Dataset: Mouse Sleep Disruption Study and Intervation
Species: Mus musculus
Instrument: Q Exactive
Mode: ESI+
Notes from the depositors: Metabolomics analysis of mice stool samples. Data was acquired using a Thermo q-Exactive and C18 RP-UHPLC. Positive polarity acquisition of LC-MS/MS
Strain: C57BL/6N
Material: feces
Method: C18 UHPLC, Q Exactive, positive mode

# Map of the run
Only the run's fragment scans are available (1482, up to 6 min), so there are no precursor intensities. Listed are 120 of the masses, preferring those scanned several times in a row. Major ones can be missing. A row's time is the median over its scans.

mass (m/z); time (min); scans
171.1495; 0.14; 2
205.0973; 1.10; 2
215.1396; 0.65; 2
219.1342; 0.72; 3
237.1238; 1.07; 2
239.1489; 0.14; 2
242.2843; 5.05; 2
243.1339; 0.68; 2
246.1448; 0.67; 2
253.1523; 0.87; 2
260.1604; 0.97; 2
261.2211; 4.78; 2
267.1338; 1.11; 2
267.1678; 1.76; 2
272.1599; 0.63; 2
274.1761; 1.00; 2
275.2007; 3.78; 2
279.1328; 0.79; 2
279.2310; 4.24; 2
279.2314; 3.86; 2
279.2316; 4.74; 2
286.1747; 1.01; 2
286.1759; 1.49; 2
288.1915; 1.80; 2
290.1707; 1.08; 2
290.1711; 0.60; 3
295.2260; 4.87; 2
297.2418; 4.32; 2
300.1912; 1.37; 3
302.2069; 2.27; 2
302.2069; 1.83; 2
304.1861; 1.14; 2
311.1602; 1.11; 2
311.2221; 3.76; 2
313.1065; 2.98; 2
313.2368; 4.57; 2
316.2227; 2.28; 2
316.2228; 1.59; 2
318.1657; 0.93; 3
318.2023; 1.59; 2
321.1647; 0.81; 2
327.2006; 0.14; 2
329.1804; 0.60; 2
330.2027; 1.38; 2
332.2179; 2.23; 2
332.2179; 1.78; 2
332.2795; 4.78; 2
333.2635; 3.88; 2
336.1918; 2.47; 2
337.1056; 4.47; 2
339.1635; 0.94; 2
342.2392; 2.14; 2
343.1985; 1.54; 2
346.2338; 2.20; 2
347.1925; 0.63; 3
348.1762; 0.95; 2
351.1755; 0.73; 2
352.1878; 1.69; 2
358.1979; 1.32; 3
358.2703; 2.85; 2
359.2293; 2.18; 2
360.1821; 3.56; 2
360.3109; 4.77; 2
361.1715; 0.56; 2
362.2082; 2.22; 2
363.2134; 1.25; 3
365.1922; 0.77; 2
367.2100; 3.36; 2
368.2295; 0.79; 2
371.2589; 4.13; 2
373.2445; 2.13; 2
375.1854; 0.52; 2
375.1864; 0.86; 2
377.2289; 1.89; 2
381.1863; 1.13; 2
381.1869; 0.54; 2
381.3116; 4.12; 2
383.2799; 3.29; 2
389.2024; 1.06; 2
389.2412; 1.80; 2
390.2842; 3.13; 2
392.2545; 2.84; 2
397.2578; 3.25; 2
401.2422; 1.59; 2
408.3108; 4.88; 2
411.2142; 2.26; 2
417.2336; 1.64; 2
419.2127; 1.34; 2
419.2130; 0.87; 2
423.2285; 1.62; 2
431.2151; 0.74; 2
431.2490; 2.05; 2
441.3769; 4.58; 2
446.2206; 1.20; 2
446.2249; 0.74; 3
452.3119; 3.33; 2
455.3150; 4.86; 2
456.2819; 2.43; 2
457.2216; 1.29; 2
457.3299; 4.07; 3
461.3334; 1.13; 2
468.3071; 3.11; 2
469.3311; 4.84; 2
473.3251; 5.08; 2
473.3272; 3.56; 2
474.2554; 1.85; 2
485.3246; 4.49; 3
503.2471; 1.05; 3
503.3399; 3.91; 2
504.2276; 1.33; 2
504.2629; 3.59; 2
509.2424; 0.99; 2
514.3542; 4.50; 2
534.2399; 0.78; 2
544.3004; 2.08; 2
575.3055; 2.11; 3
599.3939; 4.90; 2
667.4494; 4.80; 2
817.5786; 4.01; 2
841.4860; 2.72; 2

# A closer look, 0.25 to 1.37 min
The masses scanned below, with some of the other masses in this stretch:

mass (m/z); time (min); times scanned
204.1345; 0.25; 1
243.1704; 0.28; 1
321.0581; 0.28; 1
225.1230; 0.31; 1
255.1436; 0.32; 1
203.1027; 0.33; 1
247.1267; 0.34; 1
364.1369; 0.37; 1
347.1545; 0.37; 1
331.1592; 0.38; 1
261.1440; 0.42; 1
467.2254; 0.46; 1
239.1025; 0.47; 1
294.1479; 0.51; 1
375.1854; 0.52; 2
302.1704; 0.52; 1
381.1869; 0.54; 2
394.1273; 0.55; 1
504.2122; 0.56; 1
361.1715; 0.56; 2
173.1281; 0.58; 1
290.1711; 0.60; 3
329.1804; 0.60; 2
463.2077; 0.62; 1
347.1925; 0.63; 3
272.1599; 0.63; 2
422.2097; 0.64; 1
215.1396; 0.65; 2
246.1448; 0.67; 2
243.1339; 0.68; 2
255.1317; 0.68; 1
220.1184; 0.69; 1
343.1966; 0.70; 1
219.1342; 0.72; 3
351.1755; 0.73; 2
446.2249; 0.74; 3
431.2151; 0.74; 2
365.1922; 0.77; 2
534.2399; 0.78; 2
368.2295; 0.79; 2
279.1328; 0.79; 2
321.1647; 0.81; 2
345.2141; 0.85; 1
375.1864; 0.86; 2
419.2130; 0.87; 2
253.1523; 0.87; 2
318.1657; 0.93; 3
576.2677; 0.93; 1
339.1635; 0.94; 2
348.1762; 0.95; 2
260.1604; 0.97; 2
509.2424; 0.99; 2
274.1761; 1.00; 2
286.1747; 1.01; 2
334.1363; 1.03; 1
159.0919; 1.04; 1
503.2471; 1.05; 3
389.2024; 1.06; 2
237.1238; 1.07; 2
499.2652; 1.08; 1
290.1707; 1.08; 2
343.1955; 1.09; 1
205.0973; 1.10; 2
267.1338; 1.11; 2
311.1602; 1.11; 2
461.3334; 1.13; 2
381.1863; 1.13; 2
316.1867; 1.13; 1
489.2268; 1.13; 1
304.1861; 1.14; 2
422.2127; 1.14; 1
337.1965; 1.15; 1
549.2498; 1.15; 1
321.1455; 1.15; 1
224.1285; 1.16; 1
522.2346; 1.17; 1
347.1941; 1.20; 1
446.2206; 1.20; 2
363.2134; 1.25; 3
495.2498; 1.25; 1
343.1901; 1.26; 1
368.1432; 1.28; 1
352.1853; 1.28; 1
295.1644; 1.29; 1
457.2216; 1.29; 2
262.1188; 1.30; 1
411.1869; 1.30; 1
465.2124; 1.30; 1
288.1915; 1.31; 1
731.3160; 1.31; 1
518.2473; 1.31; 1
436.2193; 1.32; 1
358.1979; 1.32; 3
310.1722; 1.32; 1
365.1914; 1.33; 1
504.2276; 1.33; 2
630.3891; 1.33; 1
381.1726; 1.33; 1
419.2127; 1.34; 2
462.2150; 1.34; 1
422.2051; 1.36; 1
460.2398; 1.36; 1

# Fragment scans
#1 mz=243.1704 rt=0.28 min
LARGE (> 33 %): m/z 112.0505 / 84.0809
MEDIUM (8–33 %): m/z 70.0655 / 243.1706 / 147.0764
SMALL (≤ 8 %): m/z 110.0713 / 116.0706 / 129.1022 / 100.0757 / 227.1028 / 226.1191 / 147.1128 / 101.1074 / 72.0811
Tentative composition C12H23N2O3+. This ion alone may not settle the call.

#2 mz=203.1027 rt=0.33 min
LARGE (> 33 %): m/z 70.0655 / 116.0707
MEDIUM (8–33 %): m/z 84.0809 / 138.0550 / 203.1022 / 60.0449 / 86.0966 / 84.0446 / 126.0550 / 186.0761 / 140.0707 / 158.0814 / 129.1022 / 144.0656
Assigned product ions: 116.0707 C5H10NO2+, 84.0809 C5H10N+, 70.0655 C4H8N+. The ion is C8H15N2O4+. (p = 1.00) Likely class: Carboxylic acids and derivatives.

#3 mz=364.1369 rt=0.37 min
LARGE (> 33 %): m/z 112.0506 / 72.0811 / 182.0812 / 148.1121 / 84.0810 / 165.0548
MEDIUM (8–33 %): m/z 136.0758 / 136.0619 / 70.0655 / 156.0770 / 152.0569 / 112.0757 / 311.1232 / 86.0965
By mass alone: 148.1121 C10H14N+, 86.0965 C5H12N+, 84.0810 C5H10N+, 72.0811 C4H10N+, 70.0655 C4H8N+. Commonly read as 86.0965 (leucine or isoleucine immonium), 84.0810 (lysine or pipecolate immonium), 70.0655 (proline immonium), though other structures fit.

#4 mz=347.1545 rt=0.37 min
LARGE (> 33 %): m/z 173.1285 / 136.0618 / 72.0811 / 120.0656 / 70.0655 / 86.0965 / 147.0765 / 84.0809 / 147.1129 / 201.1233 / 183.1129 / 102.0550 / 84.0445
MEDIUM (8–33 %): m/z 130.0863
By mass alone: 147.0765 C5H11N2O3+, 86.0965 C5H12N+, 84.0809 C5H10N+, 72.0811 C4H10N+, 70.0655 C4H8N+. Commonly read as 86.0965 (leucine or isoleucine immonium), 84.0809 (lysine or pipecolate immonium), 70.0655 (proline immonium), though other structures fit.

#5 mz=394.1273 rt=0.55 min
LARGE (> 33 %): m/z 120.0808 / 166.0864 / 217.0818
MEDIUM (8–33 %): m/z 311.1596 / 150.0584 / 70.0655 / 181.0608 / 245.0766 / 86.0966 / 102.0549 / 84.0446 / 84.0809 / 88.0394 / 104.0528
Fragment formulas: 217.0818 C8H13N2O5+, 166.0864 C9H12NO2+. Tentatively Asp-Glu-Met, CSCCC(NC(=O)C(CCC(=O)O)NC(=O)C(N)CC(=O)O)C(=O)O or a related isomer (C14H23N3O8S, [M+H]+). (p = 0.51).
Chance of each structure for C14H23N3O8S [M+H]+:
  Asp-Glu-Met, CSCCC(NC(=O)C(CCC(=O)O)NC(=O)C(N)CC(=O)O)C(=O)O 0.21
  something else 0.79

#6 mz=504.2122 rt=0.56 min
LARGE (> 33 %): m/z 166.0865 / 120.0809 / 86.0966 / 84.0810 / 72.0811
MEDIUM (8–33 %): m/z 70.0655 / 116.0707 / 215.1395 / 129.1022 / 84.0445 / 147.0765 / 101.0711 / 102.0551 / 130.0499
By mass alone: 116.0707 C5H10NO2+, 86.0966 C5H12N+, 84.0810 C5H10N+, 72.0811 C4H10N+, 70.0655 C4H8N+. Commonly read as 86.0966 (leucine or isoleucine immonium), 84.0810 (lysine or pipecolate immonium), 70.0655 (proline immonium), though other structures fit.

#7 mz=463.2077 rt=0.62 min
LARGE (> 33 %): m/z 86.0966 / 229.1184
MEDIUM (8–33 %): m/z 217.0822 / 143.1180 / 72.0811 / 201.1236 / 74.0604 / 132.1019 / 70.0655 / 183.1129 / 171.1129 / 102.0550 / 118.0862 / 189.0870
Peaks explained: 229.1184 C10H17N2O4+, 86.0966 C5H12N+. Tentative composition C23H31N2O8+. (p = 0.51)

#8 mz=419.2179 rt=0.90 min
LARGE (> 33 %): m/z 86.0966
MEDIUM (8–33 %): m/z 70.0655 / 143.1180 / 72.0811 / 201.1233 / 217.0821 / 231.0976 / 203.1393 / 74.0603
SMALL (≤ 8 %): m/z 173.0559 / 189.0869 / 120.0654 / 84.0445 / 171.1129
By mass alone: 86.0966 C5H12N+, 84.0445 C4H6NO+, 74.0603 C3H8NO+, 72.0811 C4H10N+, 70.0655 C4H8N+. Commonly read as 86.0966 (leucine or isoleucine immonium), 70.0655 (proline immonium), though other structures fit. Ranked ion formulas (unconfirmed): C22H31N2O6+, score 0.22.

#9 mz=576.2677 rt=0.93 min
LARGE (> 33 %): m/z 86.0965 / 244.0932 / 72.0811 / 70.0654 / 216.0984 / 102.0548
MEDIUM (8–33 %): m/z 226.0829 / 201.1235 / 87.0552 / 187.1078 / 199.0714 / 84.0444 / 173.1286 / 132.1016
Peaks explained: 244.0932 C9H14N3O5+, 86.0965 C5H12N+, 72.0811 C4H10N+, 70.0654 C4H8N+. Tentative composition C27H38N5O9+. (p = 0.60)

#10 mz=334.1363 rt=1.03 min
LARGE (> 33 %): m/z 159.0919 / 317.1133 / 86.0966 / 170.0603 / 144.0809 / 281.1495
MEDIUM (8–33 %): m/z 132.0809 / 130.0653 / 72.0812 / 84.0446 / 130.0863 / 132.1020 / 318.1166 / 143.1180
By mass alone: 159.0919 C10H11N2+, 144.0809 C10H10N+, 132.0809 C9H10N+, 130.0653 C9H8N+, 86.0966 C5H12N+. Commonly read as 159.0919 (tryptophan immonium), 130.0653 (indole methylene), 86.0966 (leucine or isoleucine immonium), though other structures fit.

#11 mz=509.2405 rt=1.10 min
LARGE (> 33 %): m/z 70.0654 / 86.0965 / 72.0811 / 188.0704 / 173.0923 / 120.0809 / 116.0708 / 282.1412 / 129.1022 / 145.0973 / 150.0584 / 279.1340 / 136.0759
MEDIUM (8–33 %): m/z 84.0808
By mass alone: 116.0708 C5H10NO2+, 86.0965 C5H12N+, 84.0808 C5H10N+, 72.0811 C4H10N+, 70.0654 C4H8N+. Commonly read as 86.0965 (leucine or isoleucine immonium), 84.0808 (lysine or pipecolate immonium), 70.0654 (proline immonium), though other structures fit.

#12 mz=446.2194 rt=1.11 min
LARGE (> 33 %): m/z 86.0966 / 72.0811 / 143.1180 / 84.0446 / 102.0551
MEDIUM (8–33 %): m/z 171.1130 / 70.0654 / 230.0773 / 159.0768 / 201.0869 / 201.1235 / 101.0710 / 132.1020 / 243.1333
By mass alone: 102.0551 C4H8NO2+, 86.0966 C5H12N+, 84.0446 C4H6NO+, 72.0811 C4H10N+, 70.0654 C4H8N+. Commonly read as 86.0966 (leucine or isoleucine immonium), 84.0446 (glutamate or glutamine fragment), 70.0654 (proline immonium), though other structures fit.

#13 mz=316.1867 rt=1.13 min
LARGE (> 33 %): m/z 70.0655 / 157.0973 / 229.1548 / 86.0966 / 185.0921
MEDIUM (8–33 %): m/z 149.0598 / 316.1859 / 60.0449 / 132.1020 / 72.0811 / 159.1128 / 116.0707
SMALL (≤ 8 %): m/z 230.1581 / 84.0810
Peaks explained: 157.0973 C7H13N2O2+, 70.0655 C4H8N+. Tentatively Ser-Pro-Ile, CCC(C)C(NC(=O)C1CCCN1C(=O)C(N)CO)C(=O)O or a related isomer (C14H25N3O5, [M+H]+). (p = 0.53)

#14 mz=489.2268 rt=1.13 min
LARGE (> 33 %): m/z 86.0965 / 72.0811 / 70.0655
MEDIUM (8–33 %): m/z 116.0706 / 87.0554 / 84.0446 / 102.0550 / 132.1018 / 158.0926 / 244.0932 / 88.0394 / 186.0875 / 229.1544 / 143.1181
Fragment formulas: 86.0965 C5H12N+, 72.0811 C4H10N+. Tentatively CCC(C)C(NC(=O)C(CC(N)=O)NC(=O)C(CCC(=O)O)NC(=O)C(N)CC(N)=O)C(=O)O or a related isomer (C19H32N6O9, [M+H]+). (p = 0.51). Likely class: Polypeptides.
Chance of each structure for C19H32N6O9 [M+H]+:
  CCC(C)C(NC(=O)C(CC(N)=O)NC(=O)C(CCC(=O)O)NC(=O)C(N)CC(N)=O)C(=O)O 0.19
  CC(C)CC(NC(=O)C(CC(N)=O)NC(=O)C(CCC(=O)O)NC(=O)C(N)CC(N)=O)C(=O)O (in silico) 0.05
  something else 0.76

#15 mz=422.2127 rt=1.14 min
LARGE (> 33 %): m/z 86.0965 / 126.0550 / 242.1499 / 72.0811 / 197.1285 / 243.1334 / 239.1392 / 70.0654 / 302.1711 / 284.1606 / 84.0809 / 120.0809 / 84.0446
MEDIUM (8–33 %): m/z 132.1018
Losses from the precursor: C6H12O6 to 242.1499. Tentative composition C17H32N3O9+. This ion alone may not settle the call. (p = 0.82)

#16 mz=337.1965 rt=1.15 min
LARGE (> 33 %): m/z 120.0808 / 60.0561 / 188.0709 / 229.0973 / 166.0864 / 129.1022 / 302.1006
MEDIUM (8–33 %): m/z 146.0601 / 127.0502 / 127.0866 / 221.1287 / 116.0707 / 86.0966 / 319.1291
By mass alone: 127.0502 C5H7N2O2+, 116.0707 C5H10NO2+, 86.0966 C5H12N+. Commonly read as 86.0966 (leucine or isoleucine immonium), though other structures fit.

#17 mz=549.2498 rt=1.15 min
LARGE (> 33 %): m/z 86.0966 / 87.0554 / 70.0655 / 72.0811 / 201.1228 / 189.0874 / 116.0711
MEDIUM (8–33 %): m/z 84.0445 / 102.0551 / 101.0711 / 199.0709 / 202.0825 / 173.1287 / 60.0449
By mass alone: 116.0711 C5H10NO2+, 87.0554 C3H7N2O+, 86.0966 C5H12N+, 72.0811 C4H10N+, 70.0655 C4H8N+. Commonly read as 86.0966 (leucine or isoleucine immonium), 70.0655 (proline immonium), though other structures fit. Ranked ion formulas (unconfirmed): C20H41N2O15+, score 0.20.

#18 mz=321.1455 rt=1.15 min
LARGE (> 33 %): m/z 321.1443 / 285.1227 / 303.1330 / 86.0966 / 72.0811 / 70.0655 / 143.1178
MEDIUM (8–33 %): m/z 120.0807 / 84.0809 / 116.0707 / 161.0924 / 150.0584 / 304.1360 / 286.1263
Fragments: 303.1330 C16H19N2O4+, 285.1227 C16H17N2O3+, 86.0966 C5H12N+. Tentative composition C16H21N2O5+. (p = 0.74)

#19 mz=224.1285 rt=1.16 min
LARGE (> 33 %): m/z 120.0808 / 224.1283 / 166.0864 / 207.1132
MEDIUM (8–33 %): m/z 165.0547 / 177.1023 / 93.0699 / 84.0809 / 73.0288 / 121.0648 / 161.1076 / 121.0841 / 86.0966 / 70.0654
Losses from the precursor: C3H9N to 165.0547. The ion is C12H18NO3+. A better scan would help confirm this. (p = 0.97)

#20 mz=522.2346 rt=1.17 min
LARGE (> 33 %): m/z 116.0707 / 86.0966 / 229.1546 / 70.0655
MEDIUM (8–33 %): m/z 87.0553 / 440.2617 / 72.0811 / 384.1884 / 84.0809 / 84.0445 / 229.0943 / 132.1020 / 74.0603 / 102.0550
By mass alone: 116.0707 C5H10NO2+, 87.0553 C3H7N2O+, 86.0966 C5H12N+, 72.0811 C4H10N+, 70.0655 C4H8N+. Commonly read as 70.0655 (proline immonium), though other structures fit.

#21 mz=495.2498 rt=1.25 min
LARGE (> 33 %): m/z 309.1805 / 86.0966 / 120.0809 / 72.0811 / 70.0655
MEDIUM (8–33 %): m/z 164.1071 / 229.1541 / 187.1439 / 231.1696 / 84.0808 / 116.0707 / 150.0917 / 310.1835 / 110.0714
By mass alone: 116.0707 C5H10NO2+, 86.0966 C5H12N+, 84.0808 C5H10N+, 72.0811 C4H10N+, 70.0655 C4H8N+. Commonly read as 86.0966 (leucine or isoleucine immonium), 84.0808 (lysine or pipecolate immonium), 70.0655 (proline immonium), though other structures fit. Ranked ion formulas (unconfirmed): C28H35N2O6+, score 0.09.

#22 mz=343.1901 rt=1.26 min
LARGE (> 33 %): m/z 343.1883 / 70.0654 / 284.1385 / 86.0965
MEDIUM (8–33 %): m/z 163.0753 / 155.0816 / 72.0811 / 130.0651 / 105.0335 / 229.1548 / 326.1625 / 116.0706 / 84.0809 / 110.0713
Losses from the precursor: NH3 to 326.1625. C17H23N6O2+; most likely C17H22N6O2 as [M+H]+. No structure assigned. A better scan would help confirm this. (p = 0.78).
Chance of each structure for C17H22N6O2 [M+H]+:
  NC(N)=NCCCC1NC(=O)C(Cc2c[nH]c3ccccc23)NC1=O 0.36
  something else 0.64

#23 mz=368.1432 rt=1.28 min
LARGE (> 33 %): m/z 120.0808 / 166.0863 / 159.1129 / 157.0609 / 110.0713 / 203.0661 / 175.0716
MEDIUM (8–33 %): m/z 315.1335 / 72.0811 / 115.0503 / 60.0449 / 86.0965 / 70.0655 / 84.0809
Assigned product ions: 203.0661 C7H11N2O5+, 175.0716 C6H11N2O4+, 166.0863 C9H12NO2+, 159.1129 C7H15N2O2+, 157.0609 C6H9N2O3+, 110.0713 C5H8N3+. Tentatively Ser-Asp-Phe, NC(CO)C(=O)NC(CC(=O)O)C(=O)NC(Cc1ccccc1)C(=O)O or a related isomer (C16H21N3O7, [M+H]+). (p = 0.52). Likely class: Polypeptides.
Chance of each structure for C16H21N3O7 [M+H]+:
  Ser-Asp-Phe, NC(CO)C(=O)NC(CC(=O)O)C(=O)NC(Cc1ccccc1)C(=O)O 0.35
  something else 0.65

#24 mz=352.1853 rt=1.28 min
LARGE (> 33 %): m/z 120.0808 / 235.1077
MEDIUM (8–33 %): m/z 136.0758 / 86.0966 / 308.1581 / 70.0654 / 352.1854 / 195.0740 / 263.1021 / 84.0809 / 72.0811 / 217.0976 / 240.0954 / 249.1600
Fragments: 235.1077 C12H15N2O3+, 136.0758 C8H10NO+, 86.0966 C5H12N+, 70.0654 C4H8N+. Tentatively Ser-Val-Phe, CC(C)C(NC(=O)C(N)CO)C(=O)NC(Cc1ccccc1)C(=O)O or a related isomer (C17H25N3O5, [M+H]+). (p = 0.51)

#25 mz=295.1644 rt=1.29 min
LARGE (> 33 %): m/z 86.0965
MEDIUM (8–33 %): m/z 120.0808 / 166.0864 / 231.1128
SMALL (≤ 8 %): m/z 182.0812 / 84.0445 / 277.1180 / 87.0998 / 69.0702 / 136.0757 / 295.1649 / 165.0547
Assigned ions: 231.1128 C13H15N2O2+, 182.0812 C9H12NO3+, 166.0864 C9H12NO2+, 86.0965 C5H12N+, 84.0445 C4H6NO+, 69.0702 C5H9+. Tentatively H-Leu-Tyr-OH, CC(C)CC(N)C(=O)NC(Cc1ccc(O)cc1)C(=O)O or a related isomer (C15H22N2O4, [M+H]+). (p = 0.56) Likely class: Carboxylic acids and derivatives.

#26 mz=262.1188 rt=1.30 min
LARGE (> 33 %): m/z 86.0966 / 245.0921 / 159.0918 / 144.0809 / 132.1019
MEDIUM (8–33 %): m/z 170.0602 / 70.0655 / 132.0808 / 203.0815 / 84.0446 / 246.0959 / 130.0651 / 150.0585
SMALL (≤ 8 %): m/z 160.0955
Losses from the precursor: NH3 to 245.0921. Peaks explained: 245.0921 C13H13N2O3+, 170.0602 C11H8NO+, 159.0918 C10H11N2+, 144.0809 C10H10N+, 86.0966 C5H12N+, 70.0655 C4H8N+. [M+H]+ of C13H15N3O3; probably Trp-gly, NC(Cc1c[nH]c2ccccc12)C(=O)NCC(=O)O or a near isomer. (p = 0.78) Likely class: Carboxylic acids and derivatives.

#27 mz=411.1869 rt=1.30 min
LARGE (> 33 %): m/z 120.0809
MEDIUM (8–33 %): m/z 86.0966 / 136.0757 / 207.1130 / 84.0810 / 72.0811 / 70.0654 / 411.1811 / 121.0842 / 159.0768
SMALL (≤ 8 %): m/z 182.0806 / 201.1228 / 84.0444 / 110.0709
Ranked ion formulas (unconfirmed): C18H27N4O7+, score 0.72. Top candidate: [M+H]+ of C18H26N4O7. Under C18H27N4O7+: assigned ions: 136.0757 C8H10NO+, 86.0966 C5H12N+.

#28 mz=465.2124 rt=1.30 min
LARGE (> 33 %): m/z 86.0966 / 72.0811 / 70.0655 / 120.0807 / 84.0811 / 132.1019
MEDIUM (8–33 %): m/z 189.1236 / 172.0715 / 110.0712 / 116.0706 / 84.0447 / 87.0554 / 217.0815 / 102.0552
By mass alone: 116.0706 C5H10NO2+, 86.0966 C5H12N+, 84.0811 C5H10N+, 72.0811 C4H10N+, 70.0655 C4H8N+. Commonly read as 86.0966 (leucine or isoleucine immonium), 84.0811 (lysine or pipecolate immonium), 70.0655 (proline immonium), though other structures fit. Ranked ion formulas (unconfirmed): C25H29N4O5+, score 0.09.

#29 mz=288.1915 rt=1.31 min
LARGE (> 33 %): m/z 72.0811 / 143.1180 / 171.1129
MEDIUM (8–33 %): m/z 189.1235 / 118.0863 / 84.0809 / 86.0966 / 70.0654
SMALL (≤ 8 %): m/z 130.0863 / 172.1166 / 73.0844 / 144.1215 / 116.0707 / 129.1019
Peaks explained: 189.1235 C8H17N2O3+, 171.1129 C8H15N2O2+, 143.1180 C7H15N2O+, 118.0863 C5H12NO2+, 84.0809 C5H10N+, 72.0811 C4H10N+. Tentatively Val-Ala-Val, CC(NC(=O)C(N)C(C)C)C(=O)NC(C(=O)O)C(C)C or a related isomer (C13H25N3O4, [M+H]+). (p = 0.52) Likely class: Polypeptides.

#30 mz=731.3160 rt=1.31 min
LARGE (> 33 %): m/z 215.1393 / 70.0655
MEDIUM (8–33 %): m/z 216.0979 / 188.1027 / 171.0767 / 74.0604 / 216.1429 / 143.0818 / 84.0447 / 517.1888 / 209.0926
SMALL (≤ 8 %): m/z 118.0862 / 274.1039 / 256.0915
C29H47N8O14+; most likely C29H46N8O14 as [M+H]+. No structure assigned. (p = 0.77)

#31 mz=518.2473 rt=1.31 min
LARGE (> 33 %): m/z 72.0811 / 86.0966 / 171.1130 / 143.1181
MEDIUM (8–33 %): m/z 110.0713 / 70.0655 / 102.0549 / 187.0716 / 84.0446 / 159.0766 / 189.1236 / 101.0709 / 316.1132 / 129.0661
C21H36N5O10+; most likely C21H35N5O10 as [M+H]+. No structure assigned. A better scan would help confirm this. (p = 0.86)

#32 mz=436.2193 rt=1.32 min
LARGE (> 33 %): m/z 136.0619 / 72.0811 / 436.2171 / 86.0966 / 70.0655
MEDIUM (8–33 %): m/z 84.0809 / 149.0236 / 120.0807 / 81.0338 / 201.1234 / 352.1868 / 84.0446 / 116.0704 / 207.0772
By mass alone: 86.0966 C5H12N+, 84.0809 C5H10N+, 84.0446 C4H6NO+, 72.0811 C4H10N+, 70.0655 C4H8N+. Commonly read as 86.0966 (leucine or isoleucine immonium), 84.0809 (lysine or pipecolate immonium), 84.0446 (glutamate or glutamine fragment), though other structures fit.

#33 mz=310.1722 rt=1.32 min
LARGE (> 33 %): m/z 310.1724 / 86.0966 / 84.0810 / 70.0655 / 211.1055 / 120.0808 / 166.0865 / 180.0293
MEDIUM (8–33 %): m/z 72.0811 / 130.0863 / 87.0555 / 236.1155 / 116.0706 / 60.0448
Elutes with scan 29, and together they fit one molecule, C13H25N3O4, as [M+H]+ there and [M+Na]+ here. That would make the ion C13H25N3NaO4+.

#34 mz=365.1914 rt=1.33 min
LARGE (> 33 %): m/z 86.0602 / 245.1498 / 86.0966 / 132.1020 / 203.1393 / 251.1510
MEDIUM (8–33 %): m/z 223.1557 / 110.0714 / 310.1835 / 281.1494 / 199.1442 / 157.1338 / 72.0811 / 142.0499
Losses from the precursor: C6H10O5 to 203.1393. Tentative composition C15H29N2O8+. The call may need more than this one scan. (p = 0.67)

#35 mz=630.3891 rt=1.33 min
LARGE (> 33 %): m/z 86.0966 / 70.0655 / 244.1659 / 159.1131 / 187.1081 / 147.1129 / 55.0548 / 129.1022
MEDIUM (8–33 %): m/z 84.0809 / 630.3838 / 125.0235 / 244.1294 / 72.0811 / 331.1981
By mass alone: 86.0966 C5H12N+, 84.0809 C5H10N+, 72.0811 C4H10N+, 70.0655 C4H8N+, 55.0548 C4H7+. Commonly read as 86.0966 (leucine or isoleucine immonium), 84.0809 (lysine or pipecolate immonium), 70.0655 (proline immonium), though other structures fit.

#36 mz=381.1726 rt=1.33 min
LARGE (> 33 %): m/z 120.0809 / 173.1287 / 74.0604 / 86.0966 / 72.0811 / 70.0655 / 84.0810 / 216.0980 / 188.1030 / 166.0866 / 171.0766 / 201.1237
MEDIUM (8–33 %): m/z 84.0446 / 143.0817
By mass alone: 86.0966 C5H12N+, 84.0810 C5H10N+, 74.0604 C3H8NO+, 72.0811 C4H10N+, 70.0655 C4H8N+. Commonly read as 86.0966 (leucine or isoleucine immonium), 84.0810 (lysine or pipecolate immonium), 70.0655 (proline immonium), though other structures fit.

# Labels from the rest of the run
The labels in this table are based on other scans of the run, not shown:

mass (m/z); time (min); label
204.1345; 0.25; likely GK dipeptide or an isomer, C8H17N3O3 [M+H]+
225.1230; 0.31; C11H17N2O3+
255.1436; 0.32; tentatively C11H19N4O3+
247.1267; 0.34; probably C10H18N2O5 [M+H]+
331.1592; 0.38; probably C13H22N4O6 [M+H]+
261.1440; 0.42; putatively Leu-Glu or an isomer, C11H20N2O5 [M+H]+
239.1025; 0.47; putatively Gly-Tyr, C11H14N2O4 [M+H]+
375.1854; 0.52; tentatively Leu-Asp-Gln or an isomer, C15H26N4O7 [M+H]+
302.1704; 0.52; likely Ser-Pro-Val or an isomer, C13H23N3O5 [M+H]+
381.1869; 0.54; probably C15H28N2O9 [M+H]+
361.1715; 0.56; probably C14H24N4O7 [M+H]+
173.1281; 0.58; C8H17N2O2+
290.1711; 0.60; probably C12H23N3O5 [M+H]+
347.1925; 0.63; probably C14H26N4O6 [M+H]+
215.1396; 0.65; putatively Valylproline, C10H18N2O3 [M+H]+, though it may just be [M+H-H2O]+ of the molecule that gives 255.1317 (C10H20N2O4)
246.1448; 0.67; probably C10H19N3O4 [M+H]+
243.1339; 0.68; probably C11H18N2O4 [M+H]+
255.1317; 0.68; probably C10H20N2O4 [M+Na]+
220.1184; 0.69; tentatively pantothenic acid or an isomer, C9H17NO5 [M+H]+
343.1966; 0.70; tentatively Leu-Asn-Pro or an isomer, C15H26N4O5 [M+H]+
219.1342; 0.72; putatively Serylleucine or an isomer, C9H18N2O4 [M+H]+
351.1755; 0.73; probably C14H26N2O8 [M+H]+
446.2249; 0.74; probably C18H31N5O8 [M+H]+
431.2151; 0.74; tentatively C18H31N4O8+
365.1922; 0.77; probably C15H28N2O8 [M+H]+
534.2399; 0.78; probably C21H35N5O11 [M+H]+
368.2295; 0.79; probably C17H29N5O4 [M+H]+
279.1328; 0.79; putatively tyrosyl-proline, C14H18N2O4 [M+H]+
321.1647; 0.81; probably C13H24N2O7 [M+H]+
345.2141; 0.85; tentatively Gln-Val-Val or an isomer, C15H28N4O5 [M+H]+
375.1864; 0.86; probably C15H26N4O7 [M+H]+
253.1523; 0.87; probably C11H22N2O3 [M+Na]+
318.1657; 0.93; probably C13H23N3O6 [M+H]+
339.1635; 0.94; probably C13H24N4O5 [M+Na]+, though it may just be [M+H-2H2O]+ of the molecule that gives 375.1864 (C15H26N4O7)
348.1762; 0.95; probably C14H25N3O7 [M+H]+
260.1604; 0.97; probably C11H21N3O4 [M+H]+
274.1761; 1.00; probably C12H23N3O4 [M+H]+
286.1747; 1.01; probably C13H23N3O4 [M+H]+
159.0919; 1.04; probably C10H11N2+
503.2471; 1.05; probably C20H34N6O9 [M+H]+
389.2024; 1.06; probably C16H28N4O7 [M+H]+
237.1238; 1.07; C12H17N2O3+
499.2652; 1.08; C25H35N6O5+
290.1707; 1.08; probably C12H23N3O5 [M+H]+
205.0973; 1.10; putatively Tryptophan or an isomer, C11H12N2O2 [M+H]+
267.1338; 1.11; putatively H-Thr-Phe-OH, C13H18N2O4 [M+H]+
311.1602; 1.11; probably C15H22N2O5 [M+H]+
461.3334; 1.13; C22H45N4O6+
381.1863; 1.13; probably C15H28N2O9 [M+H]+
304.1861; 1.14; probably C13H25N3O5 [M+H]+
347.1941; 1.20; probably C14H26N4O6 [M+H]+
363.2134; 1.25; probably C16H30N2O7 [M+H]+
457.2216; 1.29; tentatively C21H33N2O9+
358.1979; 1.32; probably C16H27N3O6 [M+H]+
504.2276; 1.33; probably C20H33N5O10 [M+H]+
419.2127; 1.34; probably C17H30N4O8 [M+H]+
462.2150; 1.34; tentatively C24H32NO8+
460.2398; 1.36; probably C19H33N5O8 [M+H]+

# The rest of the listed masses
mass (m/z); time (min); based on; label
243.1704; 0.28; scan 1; tentatively C12H23N2O3+
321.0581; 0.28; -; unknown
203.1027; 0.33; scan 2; C8H15N2O4+
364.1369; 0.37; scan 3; unknown
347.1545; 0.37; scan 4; unknown
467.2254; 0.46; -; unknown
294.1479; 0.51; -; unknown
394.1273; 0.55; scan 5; tentatively Asp-Glu-Met or an isomer, C14H23N3O8S [M+H]+
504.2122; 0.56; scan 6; unknown
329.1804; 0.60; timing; probably [M+H-H2O]+ of the molecule that gives 347.1925 (C14H26N4O6)
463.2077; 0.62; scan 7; tentatively C23H31N2O8+
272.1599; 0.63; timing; probably [M+H-H2O]+ of the molecule that gives 290.1711 (C12H23N3O5)
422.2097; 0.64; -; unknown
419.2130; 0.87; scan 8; unknown
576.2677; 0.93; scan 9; tentatively C27H38N5O9+
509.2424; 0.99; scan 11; unknown
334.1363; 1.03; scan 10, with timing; probably [M+2Na-H]+ of the molecule that gives 290.1707 (C12H23N3O5)
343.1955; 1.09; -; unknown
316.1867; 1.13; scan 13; tentatively Ser-Pro-Ile or an isomer, C14H25N3O5 [M+H]+
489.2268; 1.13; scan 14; tentatively CCC(C)C(NC(=O)C(CC(N)=O)NC(=O)C(CCC(=O)O)NC(=O)C(N)CC(N)=O)C(=O)O or an isomer, C19H32N6O9 [M+H]+
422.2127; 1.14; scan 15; tentatively C17H32N3O9+
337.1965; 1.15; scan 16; unknown
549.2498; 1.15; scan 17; unknown
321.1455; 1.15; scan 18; tentatively C16H21N2O5+
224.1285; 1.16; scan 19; probably C12H18NO3+
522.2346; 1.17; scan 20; unknown
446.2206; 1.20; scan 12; unknown
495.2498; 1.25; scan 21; unknown
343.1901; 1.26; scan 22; probably C17H22N6O2 [M+H]+
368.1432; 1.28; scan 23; tentatively Ser-Asp-Phe or an isomer, C16H21N3O7 [M+H]+
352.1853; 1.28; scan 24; tentatively Ser-Val-Phe or an isomer, C17H25N3O5 [M+H]+
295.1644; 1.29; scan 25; tentatively H-Leu-Tyr-OH or an isomer, C15H22N2O4 [M+H]+
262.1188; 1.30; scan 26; likely Trp-gly or an isomer, C13H15N3O3 [M+H]+
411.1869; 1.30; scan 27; unknown
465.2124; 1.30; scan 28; unknown
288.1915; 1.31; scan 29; tentatively Val-Ala-Val or an isomer, C13H25N3O4 [M+H]+
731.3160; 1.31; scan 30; probably C29H46N8O14 [M+H]+
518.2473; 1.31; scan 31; probably C21H35N5O10 [M+H]+
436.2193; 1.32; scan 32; unknown
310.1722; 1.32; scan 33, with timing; probably [M+Na]+ of the molecule that gives 288.1915 (tentatively Val-Ala-Val or an isomer)
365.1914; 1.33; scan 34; tentatively C15H29N2O8+
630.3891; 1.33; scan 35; unknown
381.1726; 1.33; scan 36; unknown
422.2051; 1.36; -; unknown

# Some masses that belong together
- At 0.60 min, 2 masses probably come from one molecule, C12H23N3O5: 290.1711 [M+H]+ and 272.1599 [M+H-H2O]+.
- At 0.63 min, 2 masses probably come from one molecule, C14H26N4O6: 347.1925 [M+H]+ and 329.1804 [M+H-H2O]+.
- At 1.08 min, 2 masses probably come from one molecule, C12H23N3O5: 290.1707 [M+H]+ and 334.1363 [M+2Na-H]+.
- At 1.31 min, 2 masses probably come from one molecule, tentatively Val-Ala-Val or an isomer (C13H25N3O4): 288.1915 [M+H]+ and 310.1722 [M+Na]+.